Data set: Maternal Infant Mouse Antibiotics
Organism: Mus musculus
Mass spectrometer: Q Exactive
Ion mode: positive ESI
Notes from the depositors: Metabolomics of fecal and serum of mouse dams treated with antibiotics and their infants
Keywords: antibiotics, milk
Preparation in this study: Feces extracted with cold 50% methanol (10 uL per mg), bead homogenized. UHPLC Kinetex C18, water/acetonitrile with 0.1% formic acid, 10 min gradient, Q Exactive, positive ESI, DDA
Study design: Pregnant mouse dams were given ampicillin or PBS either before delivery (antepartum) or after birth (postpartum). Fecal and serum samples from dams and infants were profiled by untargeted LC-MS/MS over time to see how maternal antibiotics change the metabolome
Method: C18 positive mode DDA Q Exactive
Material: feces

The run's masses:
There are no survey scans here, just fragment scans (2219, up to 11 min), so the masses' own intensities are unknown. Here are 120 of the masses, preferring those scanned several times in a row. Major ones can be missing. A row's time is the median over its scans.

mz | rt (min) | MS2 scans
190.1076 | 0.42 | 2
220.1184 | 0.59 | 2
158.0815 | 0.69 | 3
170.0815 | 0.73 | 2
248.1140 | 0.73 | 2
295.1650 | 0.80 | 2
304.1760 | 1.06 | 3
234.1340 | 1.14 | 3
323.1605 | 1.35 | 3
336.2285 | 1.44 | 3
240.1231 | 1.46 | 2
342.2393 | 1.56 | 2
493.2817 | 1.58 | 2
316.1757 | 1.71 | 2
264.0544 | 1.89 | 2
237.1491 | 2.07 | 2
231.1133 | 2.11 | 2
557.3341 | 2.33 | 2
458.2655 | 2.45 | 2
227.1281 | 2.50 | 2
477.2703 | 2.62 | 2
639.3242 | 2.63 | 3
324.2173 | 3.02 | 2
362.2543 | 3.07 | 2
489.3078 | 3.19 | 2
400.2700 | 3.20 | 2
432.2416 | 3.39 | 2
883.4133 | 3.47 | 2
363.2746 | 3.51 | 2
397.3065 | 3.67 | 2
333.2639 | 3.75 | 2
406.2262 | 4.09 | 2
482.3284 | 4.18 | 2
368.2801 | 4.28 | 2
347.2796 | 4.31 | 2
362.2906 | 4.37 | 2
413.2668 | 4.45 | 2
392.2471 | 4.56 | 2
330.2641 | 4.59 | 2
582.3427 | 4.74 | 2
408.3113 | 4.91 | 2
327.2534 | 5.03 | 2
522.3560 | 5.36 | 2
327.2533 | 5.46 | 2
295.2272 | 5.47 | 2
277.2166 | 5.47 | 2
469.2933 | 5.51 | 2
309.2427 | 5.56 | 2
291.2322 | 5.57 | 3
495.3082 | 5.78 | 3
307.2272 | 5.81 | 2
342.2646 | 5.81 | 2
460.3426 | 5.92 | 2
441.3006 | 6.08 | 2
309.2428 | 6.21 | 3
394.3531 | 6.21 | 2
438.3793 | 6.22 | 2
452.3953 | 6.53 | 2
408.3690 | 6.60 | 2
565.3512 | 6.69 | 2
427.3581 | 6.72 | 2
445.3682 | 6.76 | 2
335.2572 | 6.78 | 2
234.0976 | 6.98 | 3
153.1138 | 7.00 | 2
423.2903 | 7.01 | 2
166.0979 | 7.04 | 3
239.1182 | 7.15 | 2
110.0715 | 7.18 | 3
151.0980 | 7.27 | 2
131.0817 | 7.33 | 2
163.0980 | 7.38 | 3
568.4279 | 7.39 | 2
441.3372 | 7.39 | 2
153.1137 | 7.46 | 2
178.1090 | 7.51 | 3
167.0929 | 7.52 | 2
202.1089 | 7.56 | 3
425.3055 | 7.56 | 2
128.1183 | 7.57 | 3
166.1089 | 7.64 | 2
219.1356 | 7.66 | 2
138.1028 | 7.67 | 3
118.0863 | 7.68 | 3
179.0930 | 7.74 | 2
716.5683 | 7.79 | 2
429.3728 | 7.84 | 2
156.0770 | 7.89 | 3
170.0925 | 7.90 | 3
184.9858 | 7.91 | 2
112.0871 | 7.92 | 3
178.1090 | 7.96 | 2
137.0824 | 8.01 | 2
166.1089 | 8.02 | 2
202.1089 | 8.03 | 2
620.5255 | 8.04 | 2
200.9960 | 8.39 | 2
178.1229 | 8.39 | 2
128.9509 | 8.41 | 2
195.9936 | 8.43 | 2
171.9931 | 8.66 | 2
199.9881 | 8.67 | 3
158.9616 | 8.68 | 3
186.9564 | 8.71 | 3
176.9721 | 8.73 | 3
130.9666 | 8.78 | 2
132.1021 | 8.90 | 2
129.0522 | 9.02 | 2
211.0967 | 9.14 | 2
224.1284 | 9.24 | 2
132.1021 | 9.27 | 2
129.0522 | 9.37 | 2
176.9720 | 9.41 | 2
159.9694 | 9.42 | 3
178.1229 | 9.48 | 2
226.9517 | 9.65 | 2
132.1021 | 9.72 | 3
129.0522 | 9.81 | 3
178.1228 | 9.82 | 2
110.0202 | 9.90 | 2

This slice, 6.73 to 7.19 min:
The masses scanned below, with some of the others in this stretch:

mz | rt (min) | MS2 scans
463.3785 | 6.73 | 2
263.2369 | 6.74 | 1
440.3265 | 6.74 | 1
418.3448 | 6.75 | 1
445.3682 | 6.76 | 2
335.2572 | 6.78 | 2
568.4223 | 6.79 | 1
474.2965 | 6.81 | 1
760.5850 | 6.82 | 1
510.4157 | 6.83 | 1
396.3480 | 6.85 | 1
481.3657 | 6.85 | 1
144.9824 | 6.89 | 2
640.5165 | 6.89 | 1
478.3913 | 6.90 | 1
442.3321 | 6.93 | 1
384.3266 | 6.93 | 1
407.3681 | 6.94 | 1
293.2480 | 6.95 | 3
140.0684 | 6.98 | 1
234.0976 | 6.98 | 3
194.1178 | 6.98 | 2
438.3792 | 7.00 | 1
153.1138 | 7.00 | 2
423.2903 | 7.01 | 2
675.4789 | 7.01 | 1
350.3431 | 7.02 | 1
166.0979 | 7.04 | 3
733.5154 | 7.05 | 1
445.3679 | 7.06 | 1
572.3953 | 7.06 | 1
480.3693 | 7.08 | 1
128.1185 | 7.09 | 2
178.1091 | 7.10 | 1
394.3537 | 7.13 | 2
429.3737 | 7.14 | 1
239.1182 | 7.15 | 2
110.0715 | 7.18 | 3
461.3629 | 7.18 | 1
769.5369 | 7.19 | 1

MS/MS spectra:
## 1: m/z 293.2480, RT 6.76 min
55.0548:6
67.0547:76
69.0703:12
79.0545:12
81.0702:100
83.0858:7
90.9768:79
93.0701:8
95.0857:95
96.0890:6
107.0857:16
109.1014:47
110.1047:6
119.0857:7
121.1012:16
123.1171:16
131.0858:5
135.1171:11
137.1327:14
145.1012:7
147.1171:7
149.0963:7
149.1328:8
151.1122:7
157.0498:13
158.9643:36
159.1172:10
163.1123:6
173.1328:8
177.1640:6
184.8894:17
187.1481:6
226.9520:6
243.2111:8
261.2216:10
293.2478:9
Tentatively the lipid FA 18:3 methyl ester (C19H32O2, [M+H]+). Confidence 0.55.
Peak formulas, by exact mass: 293.2478 precursor; 261.2216 C18H29O+; 243.2111 C18H27+; 177.1640 C13H21+; 163.1123 C11H15O+; 159.1172 C12H15+; 151.1122 C10H15O+; 149.1328 C11H17+; 149.0963 C10H13O+; 147.1171 C11H15+; 145.1012 C11H13+; 137.1327 C10H17+; 135.1171 C10H15+; 131.0858 C10H11+; 123.1171 C9H15+; 119.0857 C9H11+; 109.1014 C8H13+; 107.0857 C8H11+; 95.0857 C7H11+; 93.0701 C7H9+; 83.0858 C6H11+; 81.0702 C6H9+; 79.0545 C6H7+; 69.0703 C5H9+; 67.0547 C5H7+; 55.0548 C4H7+

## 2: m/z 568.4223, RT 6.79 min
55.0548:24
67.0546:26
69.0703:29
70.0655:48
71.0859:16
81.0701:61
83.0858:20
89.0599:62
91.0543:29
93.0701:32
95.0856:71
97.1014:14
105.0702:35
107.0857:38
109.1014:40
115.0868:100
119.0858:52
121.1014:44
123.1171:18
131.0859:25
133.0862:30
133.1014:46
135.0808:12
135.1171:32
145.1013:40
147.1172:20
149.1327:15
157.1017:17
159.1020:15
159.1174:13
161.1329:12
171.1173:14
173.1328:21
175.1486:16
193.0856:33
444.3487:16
Ion formula probably C32H58NO7+. This spectrum alone may not be enough to confirm it. Confidence 0.54.
Peak formulas, by exact mass: 193.0856 C11H13O3+; 175.1486 C13H19+; 173.1328 C13H17+; 171.1173 C13H15+; 161.1329 C12H17+; 159.1174 C12H15+; 159.1020 C8H15O3+; 157.1017 C12H13+; 149.1327 C11H17+; 147.1172 C11H15+; 145.1013 C11H13+; 135.1171 C10H15+; 135.0808 C9H11O+; 133.1014 C10H13+; 131.0859 C10H11+; 123.1171 C9H15+; 119.0858 C9H11+; 109.1014 C8H13+; 107.0857 C8H11+; 105.0702 C8H9+; 97.1014 C7H13+; 95.0856 C7H11+; 93.0701 C7H9+; 91.0543 C7H7+; 83.0858 C6H11+; 81.0701 C6H9+; 71.0859 C5H11+; 69.0703 C5H9+; 67.0546 C5H7+; 55.0548 C4H7+

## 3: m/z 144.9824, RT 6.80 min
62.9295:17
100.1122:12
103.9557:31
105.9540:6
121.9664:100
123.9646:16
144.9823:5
Likely inorganic or metal-containing ion. Confidence 0.80.

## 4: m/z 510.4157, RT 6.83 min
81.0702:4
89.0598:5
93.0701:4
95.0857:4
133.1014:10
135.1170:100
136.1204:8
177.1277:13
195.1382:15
C30H56NO5+; most likely C30H52O5 as [M+NH4]+. No structure assigned. Confidence 0.97.
Peak formulas, by exact mass: 195.1382 C12H19O2+; 177.1277 C12H17O+; 135.1170 C10H15+; 133.1014 C10H13+; 95.0857 C7H11+; 93.0701 C7H9+; 81.0702 C6H9+

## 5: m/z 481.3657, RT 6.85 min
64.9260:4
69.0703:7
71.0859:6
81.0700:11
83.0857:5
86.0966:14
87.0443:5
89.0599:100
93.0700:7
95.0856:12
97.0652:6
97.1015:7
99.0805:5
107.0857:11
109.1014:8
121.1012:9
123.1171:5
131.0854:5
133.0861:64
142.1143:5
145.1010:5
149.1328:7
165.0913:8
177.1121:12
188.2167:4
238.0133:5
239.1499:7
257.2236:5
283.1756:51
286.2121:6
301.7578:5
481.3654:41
By mass alone: 165.0913 C10H13O2+, 149.1328 C11H17+, 133.0861 C6H13O3+, 123.1171 C9H15+, 109.1014 C8H13+, 107.0857 C8H11+, 99.0805 C6H11O+, 97.1015 C7H13+, 97.0652 C6H9O+, 95.0856 C7H11+, 93.0700 C7H9+, 89.0599 C4H9O2+, 87.0443 C4H7O2+, 86.0966 C5H12N+, 81.0700 C6H9+, 71.0859 C5H11+, 69.0703 C5H9+. Commonly read as 133.0861 (polyethylene glycol unit), 89.0599 (polyethylene glycol unit), though other structures fit. Formula: undetermined. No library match.

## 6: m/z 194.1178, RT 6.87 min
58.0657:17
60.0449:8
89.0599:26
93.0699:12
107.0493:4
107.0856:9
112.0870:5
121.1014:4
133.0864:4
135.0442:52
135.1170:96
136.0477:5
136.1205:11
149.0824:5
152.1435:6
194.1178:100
Ion formula probably C11H16NO2+. Confidence 0.80.
Peak formulas, by exact mass: 194.1178 precursor; 135.1170 C10H15+; 135.0442 C8H7O2+; 107.0856 C8H11+; 107.0493 C7H7O+; 93.0699 C7H9+; 60.0449 C2H6NO+; 58.0657 C3H8N+

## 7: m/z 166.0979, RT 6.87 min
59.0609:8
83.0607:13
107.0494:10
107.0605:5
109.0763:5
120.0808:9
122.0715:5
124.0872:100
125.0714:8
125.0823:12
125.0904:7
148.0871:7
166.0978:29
C8H12N3O+; most likely C8H11N3O as [M+H]+. No structure assigned. Confidence 0.88.
Chance of each structure for C8H11N3O [M+H]+: N-(2,5-dimethylpyrimidin-4-yl)acetamide, CC(=O)Nc1nc(C)ncc1C (in silico) 0.09; CC(=O)Nc1cnc(C)nc1C (in silico) 0.04; CC(=O)Nc1nc(C)cnc1C (in silico) 0.04; other 0.83
Peak formulas, by exact mass: 166.0978 precursor; 148.0871 C8H10N3+; 125.0714 C6H9N2O+; 124.0872 C6H10N3+; 122.0715 C6H8N3+; 109.0763 C6H9N2+; 107.0605 C6H7N2+; 107.0494 C7H7O+; 83.0607 C4H7N2+; 59.0609 C2H7N2+

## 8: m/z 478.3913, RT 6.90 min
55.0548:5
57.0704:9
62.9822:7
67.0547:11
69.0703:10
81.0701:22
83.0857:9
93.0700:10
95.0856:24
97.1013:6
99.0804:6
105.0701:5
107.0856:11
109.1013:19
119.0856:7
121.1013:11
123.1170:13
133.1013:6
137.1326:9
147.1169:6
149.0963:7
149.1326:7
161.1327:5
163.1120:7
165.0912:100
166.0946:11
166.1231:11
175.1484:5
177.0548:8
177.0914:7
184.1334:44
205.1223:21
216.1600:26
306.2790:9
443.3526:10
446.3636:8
The ion is C29H52NO4+. Confidence 1.00.
Peak formulas, by exact mass: 446.3636 C28H48NO3+; 443.3526 C29H47O3+; 306.2790 C20H36NO+; 216.1600 C11H22NO3+; 205.1223 C13H17O2+; 184.1334 C10H18NO2+; 177.0914 C11H13O2+; 177.0548 C10H9O3+; 175.1484 C13H19+; 166.1231 C10H16NO+; 165.0912 C10H13O2+; 163.1120 C11H15O+; 161.1327 C12H17+; 149.1326 C11H17+; 149.0963 C10H13O+; 147.1169 C11H15+; 137.1326 C10H17+; 133.1013 C10H13+; 123.1170 C9H15+; 119.0856 C9H11+; 109.1013 C8H13+; 107.0856 C8H11+; 105.0701 C8H9+; 99.0804 C6H11O+; 97.1013 C7H13+; 95.0856 C7H11+; 93.0700 C7H9+; 83.0857 C6H11+; 81.0701 C6H9+; 69.0703 C5H9+; 67.0547 C5H7+; 57.0704 C4H9+; 55.0548 C4H7+

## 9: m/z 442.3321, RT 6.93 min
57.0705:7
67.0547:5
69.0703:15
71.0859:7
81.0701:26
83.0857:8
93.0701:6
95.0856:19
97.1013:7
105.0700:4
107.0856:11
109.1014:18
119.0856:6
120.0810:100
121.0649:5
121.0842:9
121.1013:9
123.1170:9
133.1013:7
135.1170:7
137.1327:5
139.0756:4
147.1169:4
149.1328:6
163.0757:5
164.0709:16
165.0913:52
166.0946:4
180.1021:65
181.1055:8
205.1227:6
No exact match. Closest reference: FA 18:2 amide of phenylalanine ([M+H]+ 428.3159), shifted by +14.0157 (+CH2). 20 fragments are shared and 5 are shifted. Ion C28H44NO3+, neutral C28H43NO3. Treat the relationship as a lead only.
Peak formulas, by exact mass: 180.1021 C10H14NO2+; 163.0757 C10H11O2+; 149.1328 C11H17+; 147.1169 C11H15+; 137.1327 C10H17+; 135.1170 C10H15+; 133.1013 C10H13+; 123.1170 C9H15+; 120.0810 C8H10N+; 119.0856 C9H11+; 109.1014 C8H13+; 107.0856 C8H11+; 105.0700 C8H9+; 97.1013 C7H13+; 95.0856 C7H11+; 93.0701 C7H9+; 83.0857 C6H11+; 81.0701 C6H9+; 71.0859 C5H11+; 69.0703 C5H9+; 67.0547 C5H7+; 57.0705 C4H9+

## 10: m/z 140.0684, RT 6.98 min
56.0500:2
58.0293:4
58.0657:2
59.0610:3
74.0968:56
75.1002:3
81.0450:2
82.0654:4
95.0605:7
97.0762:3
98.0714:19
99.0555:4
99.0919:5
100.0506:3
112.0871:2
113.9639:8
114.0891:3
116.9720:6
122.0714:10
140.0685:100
The ion is C5H11NNaO2+. This ion alone may not settle the call.

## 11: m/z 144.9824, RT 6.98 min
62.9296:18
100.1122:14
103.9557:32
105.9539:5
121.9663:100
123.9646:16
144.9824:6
Likely inorganic or metal-containing ion. Confidence 0.80.

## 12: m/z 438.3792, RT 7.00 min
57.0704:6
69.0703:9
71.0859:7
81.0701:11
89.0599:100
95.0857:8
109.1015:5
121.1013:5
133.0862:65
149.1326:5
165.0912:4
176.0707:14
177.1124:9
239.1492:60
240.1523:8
C23H52NO6+; most likely C23H48O6 as [M+NH4]+. No structure assigned. Confidence 0.86.
Chance of each structure for C23H48O6 [M+NH4]+: 2-[2-[2-[2-(2-tridecoxyethoxy)ethoxy]ethoxy]ethoxy]ethanol, CCCCCCCCCCCCCOCCOCCOCCOCCOCCO 0.13; CCCCCCCCCCCC(C)OCCOCCOCCOCCOCCO (in silico) 0.08; CCCCCCCC(CCCCC)OCCOCCOCCOCCOCCO 0.03; other 0.76
Peak formulas, by exact mass: 239.1492 C10H23O6+; 165.0912 C10H13O2+; 149.1326 C11H17+; 109.1015 C8H13+; 95.0857 C7H11+; 81.0701 C6H9+; 71.0859 C5H11+; 69.0703 C5H9+; 57.0704 C4H9+

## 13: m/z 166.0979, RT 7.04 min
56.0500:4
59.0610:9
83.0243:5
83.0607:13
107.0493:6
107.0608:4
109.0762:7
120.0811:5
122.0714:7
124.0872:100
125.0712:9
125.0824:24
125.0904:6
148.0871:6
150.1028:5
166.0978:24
C8H12N3O+; most likely C8H11N3O as [M+H]+. No structure assigned. Confidence 0.89.
Chance of each structure for C8H11N3O [M+H]+: N-(2,5-dimethylpyrimidin-4-yl)acetamide, CC(=O)Nc1nc(C)ncc1C (in silico) 0.09; CC(=O)Nc1cnc(C)nc1C (in silico) 0.04; CC(=O)Nc1nc(C)cnc1C (in silico) 0.04; other 0.83
Peak formulas, by exact mass: 166.0978 precursor; 148.0871 C8H10N3+; 125.0712 C6H9N2O+; 124.0872 C6H10N3+; 122.0714 C6H8N3+; 109.0762 C6H9N2+; 107.0608 C6H7N2+; 107.0493 C7H7O+; 83.0607 C4H7N2+; 83.0243 C3H3N2O+; 59.0610 C2H7N2+; 56.0500 C3H6N+

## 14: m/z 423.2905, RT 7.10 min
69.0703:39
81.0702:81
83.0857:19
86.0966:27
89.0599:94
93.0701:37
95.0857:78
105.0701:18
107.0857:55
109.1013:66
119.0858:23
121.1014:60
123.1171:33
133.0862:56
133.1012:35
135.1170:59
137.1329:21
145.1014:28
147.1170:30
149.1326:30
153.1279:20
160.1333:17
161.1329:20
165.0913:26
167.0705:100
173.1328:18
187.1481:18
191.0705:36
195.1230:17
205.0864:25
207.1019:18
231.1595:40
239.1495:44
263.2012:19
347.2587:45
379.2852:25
By mass alone: 173.1328 C13H17+, 167.0705 C9H11O3+, 165.0913 C10H13O2+, 161.1329 C12H17+, 160.1333 C8H18NO2+, 153.1279 C10H17O+, 149.1326 C11H17+, 147.1170 C11H15+, 145.1014 C11H13+, 137.1329 C10H17+, 135.1170 C10H15+, 133.1012 C10H13+, 133.0862 C6H13O3+, 123.1171 C9H15+, 119.0858 C9H11+, 109.1013 C8H13+, 107.0857 C8H11+, 105.0701 C8H9+, 95.0857 C7H11+, 93.0701 C7H9+, 89.0599 C4H9O2+, 86.0966 C5H12N+, 83.0857 C6H11+, 81.0702 C6H9+, 69.0703 C5H9+. Commonly read as 133.0862 (polyethylene glycol unit), 89.0599 (polyethylene glycol unit), 86.0966 (leucine or isoleucine immonium), though other structures fit. Formula: undetermined. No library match.

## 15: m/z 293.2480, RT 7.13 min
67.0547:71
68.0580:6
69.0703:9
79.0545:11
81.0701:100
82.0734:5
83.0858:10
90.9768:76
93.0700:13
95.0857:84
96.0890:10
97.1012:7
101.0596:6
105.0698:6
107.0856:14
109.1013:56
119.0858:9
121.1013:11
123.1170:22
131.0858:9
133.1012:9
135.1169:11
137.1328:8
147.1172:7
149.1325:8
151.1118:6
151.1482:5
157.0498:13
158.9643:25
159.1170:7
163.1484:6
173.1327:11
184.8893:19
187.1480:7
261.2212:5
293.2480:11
Tentatively the lipid FA 18:3 methyl ester (C19H32O2, [M+H]+). Confidence 0.55.
Peak formulas, by exact mass: 293.2480 precursor; 261.2212 C18H29O+; 163.1484 C12H19+; 159.1170 C12H15+; 151.1482 C11H19+; 151.1118 C10H15O+; 149.1325 C11H17+; 147.1172 C11H15+; 137.1328 C10H17+; 135.1169 C10H15+; 133.1012 C10H13+; 131.0858 C10H11+; 123.1170 C9H15+; 119.0858 C9H11+; 109.1013 C8H13+; 107.0856 C8H11+; 105.0698 C8H9+; 101.0596 C5H9O2+; 97.1012 C7H13+; 95.0857 C7H11+; 93.0700 C7H9+; 83.0858 C6H11+; 81.0701 C6H9+; 79.0545 C6H7+; 69.0703 C5H9+; 67.0547 C5H7+

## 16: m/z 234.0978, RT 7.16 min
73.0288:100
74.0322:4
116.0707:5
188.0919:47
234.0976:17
C9H16NO6+; most likely C9H15NO6 as [M+H]+. No structure assigned. A better scan would help confirm this. Confidence 0.81.
Chance of each structure for C9H15NO6 [M+H]+: 2-[bis(2-formyloxyethyl)amino]ethyl formate, O=COCCN(CCOC=O)CCOC=O 0.41; 3-[bis(2-formyloxyethyl)amino]propanoic acid, O=COCCN(CCOC=O)CCC(=O)O 0.04; other 0.55
Peak formulas, by exact mass: 234.0976 precursor; 188.0919 C8H14NO4+; 116.0707 C5H10NO2+; 73.0288 C3H5O2+

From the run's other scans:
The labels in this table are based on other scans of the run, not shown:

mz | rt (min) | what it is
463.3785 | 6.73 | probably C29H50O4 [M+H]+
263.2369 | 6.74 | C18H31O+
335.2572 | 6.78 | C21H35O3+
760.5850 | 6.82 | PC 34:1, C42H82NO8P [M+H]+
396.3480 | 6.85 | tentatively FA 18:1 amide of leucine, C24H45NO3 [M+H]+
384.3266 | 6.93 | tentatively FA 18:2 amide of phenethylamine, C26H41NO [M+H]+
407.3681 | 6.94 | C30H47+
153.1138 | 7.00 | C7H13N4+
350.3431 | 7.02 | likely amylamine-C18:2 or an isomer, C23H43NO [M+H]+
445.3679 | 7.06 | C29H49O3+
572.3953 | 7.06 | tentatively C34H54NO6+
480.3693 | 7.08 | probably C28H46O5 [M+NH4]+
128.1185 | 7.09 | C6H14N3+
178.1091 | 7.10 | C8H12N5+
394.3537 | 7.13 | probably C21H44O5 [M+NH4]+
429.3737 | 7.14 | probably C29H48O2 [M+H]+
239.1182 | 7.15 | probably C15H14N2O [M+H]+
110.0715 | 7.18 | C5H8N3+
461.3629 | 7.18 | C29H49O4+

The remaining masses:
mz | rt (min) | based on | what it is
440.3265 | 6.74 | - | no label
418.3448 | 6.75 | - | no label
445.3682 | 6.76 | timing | probably [M+H-H2O]+ of the molecule that gives 463.3785 (C29H50O4)
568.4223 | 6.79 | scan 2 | tentatively C32H58NO7+
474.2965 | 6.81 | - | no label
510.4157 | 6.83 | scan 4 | probably C30H52O5 [M+NH4]+
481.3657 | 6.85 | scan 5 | no label
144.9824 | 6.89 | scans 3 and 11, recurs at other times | probably an inorganic or metal-containing ion (perhaps background, or a peak's tail)
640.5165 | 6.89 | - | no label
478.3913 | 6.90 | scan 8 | C29H52NO4+
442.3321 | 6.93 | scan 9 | probably C28H43NO3 [M+H]+
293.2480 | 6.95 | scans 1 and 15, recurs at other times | tentatively FA 18:3 methyl ester, C19H32O2 [M+H]+ (perhaps background, or a peak's tail)
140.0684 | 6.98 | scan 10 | probably C5H11NNaO2+
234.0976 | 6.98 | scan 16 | probably C9H15NO6 [M+H]+
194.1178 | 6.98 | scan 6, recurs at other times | tentatively C11H16NO2+ (perhaps background, or a peak's tail)
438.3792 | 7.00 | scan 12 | probably C23H48O6 [M+NH4]+
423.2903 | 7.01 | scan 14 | no label
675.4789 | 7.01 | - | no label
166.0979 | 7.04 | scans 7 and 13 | probably C8H11N3O [M+H]+
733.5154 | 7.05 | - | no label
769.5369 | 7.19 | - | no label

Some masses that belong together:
- At 6.73 min, 2 masses probably come from one molecule, C29H50O4: 463.3785 [M+H]+ and 445.3682 [M+H-H2O]+.